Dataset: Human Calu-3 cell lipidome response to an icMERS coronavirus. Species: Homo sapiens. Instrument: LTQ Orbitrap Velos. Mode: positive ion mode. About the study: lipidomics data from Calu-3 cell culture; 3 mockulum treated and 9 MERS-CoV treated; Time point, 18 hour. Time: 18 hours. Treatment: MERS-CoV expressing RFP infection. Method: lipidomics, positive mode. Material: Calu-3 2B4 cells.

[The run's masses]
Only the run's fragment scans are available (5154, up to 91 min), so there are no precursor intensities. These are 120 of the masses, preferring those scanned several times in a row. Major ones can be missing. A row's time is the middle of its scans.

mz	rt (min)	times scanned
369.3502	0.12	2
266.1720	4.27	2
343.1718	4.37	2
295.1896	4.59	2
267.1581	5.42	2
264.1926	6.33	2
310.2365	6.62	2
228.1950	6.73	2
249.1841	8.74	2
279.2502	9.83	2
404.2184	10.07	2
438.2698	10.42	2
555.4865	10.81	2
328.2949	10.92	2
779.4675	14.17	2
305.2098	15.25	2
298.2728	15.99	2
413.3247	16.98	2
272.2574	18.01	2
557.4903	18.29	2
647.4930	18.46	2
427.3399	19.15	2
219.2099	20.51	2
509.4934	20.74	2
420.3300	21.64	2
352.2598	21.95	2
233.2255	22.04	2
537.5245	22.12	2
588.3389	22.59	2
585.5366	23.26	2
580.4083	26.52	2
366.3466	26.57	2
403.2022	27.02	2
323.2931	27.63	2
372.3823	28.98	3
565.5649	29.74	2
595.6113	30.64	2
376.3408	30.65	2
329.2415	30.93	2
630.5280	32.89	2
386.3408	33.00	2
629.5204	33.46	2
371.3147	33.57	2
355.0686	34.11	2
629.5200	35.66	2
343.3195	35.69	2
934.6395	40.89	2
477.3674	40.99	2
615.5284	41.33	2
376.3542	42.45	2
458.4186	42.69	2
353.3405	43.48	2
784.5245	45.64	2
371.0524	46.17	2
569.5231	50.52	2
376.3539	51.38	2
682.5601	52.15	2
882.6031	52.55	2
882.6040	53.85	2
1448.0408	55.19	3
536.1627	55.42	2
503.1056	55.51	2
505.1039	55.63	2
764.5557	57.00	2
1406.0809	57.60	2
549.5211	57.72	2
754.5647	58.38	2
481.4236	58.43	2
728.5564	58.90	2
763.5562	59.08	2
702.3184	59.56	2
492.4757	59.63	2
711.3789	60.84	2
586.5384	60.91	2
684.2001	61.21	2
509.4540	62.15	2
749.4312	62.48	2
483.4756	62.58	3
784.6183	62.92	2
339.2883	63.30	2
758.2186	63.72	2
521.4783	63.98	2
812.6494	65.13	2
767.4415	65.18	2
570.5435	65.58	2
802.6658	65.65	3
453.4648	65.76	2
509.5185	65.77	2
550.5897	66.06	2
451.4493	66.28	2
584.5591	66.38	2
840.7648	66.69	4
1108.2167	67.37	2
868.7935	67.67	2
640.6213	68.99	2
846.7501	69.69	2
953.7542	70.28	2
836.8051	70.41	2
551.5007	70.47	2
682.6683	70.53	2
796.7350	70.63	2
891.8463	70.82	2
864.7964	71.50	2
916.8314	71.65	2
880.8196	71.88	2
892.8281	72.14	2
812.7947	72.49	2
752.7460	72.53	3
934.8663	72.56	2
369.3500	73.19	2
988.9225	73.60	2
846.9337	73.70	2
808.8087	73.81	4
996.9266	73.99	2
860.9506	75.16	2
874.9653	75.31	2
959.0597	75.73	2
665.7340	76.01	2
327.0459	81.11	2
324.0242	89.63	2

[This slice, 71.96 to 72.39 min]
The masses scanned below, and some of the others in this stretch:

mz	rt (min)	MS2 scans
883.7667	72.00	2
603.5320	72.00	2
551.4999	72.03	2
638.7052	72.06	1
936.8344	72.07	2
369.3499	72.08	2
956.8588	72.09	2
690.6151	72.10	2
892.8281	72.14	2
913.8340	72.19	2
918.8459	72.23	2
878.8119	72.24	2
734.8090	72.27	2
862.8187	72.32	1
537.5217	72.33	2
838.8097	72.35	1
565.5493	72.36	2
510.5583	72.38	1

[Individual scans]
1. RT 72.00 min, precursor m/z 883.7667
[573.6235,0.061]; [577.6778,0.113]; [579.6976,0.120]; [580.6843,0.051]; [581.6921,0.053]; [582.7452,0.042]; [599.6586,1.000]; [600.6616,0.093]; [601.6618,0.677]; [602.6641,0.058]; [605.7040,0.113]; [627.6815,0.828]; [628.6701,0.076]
The ion is C55H104NaO6+. This scan alone may not settle the call.

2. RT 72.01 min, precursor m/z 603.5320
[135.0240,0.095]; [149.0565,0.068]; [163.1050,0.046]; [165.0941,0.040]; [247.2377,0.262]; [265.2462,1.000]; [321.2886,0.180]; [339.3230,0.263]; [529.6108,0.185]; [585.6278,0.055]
Tentative composition C39H71O4+. Some main peaks are unassigned, so the spectrum may be mixed.

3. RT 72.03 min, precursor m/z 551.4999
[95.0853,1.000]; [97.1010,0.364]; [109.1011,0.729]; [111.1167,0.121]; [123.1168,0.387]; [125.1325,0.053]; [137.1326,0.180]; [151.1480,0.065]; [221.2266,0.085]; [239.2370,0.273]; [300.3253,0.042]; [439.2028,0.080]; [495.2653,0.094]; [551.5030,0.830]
The ion is C35H67O4+. Confidence 1.00. Likely class: Glycerolipids.
Peak formulas, by exact mass:
95.0853 C7H11+
97.1010 C7H13+
109.1011 C8H13+
111.1167 C8H15+
123.1168 C9H15+
125.1325 C9H17+
137.1326 C10H17+
151.1480 C11H19+
221.2266 C16H29+
239.2370 C16H31O+
551.5030 C35H67O4+ precursor

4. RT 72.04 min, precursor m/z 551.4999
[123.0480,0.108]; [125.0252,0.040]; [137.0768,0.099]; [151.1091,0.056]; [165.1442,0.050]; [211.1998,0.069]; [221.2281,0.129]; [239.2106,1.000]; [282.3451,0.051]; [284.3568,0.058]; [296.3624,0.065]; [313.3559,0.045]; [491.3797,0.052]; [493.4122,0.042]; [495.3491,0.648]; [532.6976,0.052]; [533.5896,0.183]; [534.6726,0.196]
The ion is C35H67O4+. This scan alone may not settle the call.

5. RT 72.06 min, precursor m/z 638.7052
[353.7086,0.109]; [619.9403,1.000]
Reads as inorganic or metal-containing ion. Confidence 0.80.

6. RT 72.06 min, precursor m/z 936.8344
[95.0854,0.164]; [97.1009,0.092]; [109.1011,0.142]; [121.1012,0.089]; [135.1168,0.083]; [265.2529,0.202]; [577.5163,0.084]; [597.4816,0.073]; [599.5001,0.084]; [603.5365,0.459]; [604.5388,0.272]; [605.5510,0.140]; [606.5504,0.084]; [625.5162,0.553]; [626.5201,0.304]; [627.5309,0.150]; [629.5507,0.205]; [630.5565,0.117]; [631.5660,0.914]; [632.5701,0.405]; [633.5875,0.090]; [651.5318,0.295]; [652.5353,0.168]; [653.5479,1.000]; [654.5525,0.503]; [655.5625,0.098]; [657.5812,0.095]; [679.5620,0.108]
Tentative composition C61H110NO5+.
Peak formulas, by exact mass:
95.0854 C7H11+
97.1009 C7H13+
109.1011 C8H13+
121.1012 C9H13+
135.1168 C10H15+
265.2529 C18H33O+
603.5365 C39H71O4+
605.5510 C39H73O4+
629.5507 C41H73O4+
630.5565 C41H74O4+•
631.5660 C41H75O4+
651.5318 C43H71O4+
653.5479 C43H73O4+
657.5812 C43H77O4+

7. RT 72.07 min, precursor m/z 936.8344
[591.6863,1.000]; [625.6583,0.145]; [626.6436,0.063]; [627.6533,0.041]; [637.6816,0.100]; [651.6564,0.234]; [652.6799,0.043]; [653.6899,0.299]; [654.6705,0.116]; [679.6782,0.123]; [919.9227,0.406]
Tentative composition C61H110NO5+. This scan alone may not settle the call.

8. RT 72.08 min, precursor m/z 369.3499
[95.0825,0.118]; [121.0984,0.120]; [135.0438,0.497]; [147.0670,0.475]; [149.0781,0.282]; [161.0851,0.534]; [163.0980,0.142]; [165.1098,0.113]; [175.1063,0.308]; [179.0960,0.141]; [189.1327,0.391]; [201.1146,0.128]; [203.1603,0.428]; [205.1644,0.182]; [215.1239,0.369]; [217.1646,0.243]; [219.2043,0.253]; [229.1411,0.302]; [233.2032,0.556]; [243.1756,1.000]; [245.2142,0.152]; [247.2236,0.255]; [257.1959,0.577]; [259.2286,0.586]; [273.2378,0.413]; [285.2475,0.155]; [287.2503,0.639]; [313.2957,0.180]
The ion is C27H45+. This scan alone may not settle the call. Some main peaks are unassigned, so the spectrum may be mixed.

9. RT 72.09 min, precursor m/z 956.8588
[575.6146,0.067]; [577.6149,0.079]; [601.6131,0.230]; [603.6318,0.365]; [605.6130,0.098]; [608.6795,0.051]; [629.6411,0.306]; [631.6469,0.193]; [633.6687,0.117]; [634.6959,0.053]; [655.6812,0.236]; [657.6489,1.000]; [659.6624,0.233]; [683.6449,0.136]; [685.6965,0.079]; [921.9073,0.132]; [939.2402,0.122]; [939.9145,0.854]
Tentative composition C61H114NO6+.

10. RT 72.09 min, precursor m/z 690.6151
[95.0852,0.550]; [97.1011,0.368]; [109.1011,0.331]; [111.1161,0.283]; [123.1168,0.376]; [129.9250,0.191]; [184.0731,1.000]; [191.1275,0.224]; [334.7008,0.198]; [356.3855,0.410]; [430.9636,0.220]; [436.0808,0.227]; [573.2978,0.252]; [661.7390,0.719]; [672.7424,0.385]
Low-mass fragments fit 123.1168 C9H15+, 109.1011 C8H13+, 97.1011 C7H13+, 95.0852 C7H11+. Formula: undetermined. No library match.

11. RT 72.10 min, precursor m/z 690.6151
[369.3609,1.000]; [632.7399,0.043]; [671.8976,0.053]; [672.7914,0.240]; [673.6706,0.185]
Tentative composition C47H80NO2+. Confidence 0.84. Likely class: Steroids and steroid derivatives. This scan alone may not settle the call.

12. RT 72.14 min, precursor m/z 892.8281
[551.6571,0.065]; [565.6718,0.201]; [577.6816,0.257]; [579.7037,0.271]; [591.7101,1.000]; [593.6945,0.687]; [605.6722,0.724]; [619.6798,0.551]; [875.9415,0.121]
Tentative composition C56H110NO6+. This scan alone may not settle the call.

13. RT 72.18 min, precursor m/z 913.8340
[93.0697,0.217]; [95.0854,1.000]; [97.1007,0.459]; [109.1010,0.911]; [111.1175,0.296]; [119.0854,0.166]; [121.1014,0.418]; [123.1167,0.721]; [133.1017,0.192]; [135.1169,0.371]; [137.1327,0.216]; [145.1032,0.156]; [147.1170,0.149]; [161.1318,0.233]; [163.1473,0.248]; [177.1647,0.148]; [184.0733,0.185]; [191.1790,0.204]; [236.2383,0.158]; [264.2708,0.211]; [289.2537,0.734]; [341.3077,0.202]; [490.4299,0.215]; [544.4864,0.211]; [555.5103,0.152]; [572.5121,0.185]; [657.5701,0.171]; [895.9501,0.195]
Low-mass fragments fit 161.1318 C12H17+, 147.1170 C11H15+, 137.1327 C10H17+, 135.1169 C10H15+, 133.1017 C10H13+, 123.1167 C9H15+, 121.1014 C9H13+, 119.0854 C9H11+, 111.1175 C8H15+, 109.1010 C8H13+, 97.1007 C7H13+, 95.0854 C7H11+, 93.0697 C7H9+. Formula: undetermined. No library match.

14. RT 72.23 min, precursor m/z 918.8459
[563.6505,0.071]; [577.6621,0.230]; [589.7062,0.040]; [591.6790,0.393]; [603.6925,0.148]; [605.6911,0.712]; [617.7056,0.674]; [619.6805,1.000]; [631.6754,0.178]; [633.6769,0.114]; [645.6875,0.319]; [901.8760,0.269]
Tentative composition C58H112NO6+. This scan alone may not settle the call.

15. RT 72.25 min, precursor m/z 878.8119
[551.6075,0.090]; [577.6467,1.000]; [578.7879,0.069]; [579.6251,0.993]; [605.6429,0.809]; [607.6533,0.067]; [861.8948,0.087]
Tentative composition C55H108NO6+. This scan alone may not settle the call.

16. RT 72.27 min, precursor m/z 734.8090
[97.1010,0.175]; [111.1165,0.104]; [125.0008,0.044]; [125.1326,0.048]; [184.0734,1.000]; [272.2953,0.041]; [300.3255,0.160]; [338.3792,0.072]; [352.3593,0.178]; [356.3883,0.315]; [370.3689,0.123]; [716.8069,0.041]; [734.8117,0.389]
Low-mass fragments fit 111.1165 C8H15+, 97.1010 C7H13+. Formula: undetermined. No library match.

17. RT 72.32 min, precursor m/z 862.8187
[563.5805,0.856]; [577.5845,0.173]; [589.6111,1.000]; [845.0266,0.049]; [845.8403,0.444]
Tentative composition C55H108NO5+. This scan alone may not settle the call.

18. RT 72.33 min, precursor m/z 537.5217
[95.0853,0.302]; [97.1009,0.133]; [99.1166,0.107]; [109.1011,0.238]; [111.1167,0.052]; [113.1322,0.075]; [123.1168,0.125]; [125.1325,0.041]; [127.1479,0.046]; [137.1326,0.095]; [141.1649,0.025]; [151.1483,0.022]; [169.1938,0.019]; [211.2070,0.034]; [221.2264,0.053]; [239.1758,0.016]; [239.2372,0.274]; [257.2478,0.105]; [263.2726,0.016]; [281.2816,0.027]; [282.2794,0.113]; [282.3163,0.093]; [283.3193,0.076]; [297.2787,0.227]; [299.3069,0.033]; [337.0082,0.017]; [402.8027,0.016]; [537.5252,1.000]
Formula candidates: C35H69O3+ 0.62. The first would be C35H68O3 as [M+H]+. If C35H69O3+: fragment formulas: 297.2787 C19H37O2+, 263.2726 C19H35+, 257.2478 C16H33O2+, 239.2372 C16H31O+, 221.2264 C16H29+, 151.1483 C11H19+, 137.1326 C10H17+, 127.1479 C9H19+, 125.1325 C9H17+, 123.1168 C9H15+, 113.1322 C8H17+, 111.1167 C8H15+, 109.1011 C8H13+, 99.1166 C7H15+, 97.1009 C7H13+, 95.0853 C7H11+. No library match.

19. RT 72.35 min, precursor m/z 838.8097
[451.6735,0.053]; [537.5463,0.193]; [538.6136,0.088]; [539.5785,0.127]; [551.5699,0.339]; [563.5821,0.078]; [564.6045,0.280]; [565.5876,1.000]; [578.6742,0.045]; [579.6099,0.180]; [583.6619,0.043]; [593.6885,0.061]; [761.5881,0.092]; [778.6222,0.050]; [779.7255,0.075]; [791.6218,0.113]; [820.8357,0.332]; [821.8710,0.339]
Tentative composition C53H106NO5+. What was isolated is the M+2 isotope of that ion.

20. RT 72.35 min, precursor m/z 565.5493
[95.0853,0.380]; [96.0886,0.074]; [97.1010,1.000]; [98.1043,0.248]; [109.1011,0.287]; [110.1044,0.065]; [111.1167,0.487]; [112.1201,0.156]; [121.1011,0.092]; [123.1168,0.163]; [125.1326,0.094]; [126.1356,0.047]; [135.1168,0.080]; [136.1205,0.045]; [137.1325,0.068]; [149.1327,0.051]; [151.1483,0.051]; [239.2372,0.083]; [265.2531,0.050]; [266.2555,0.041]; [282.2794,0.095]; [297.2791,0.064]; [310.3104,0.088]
Low-mass fragments fit 151.1483 C11H19+, 149.1327 C11H17+, 137.1325 C10H17+, 135.1168 C10H15+, 125.1326 C9H17+, 123.1168 C9H15+, 121.1011 C9H13+, 111.1167 C8H15+, 109.1011 C8H13+, 97.1010 C7H13+, 95.0853 C7H11+. Formula: undetermined. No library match.

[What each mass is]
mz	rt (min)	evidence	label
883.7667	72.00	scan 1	probably C55H104NaO6+
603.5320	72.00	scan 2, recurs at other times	tentatively C39H71O4+ (the spectrum may be mixed) (perhaps background, or a peak's tail)
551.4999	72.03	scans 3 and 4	C35H67O4+
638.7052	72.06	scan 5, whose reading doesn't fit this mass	unlabelled
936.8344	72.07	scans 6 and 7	tentatively C61H110NO5+
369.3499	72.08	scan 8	probably C27H45+ (the spectrum may be mixed)
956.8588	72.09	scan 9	tentatively C61H114NO6+
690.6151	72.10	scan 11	tentatively C47H80NO2+
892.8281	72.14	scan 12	tentatively C56H110NO6+
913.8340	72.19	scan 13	unlabelled
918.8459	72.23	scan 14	tentatively C58H112NO6+
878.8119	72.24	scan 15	tentatively C55H108NO6+
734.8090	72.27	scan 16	unlabelled
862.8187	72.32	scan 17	tentatively C55H108NO5+
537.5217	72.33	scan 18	unlabelled
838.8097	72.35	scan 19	perhaps an isotope peak of C53H106NO5+
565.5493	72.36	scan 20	unlabelled
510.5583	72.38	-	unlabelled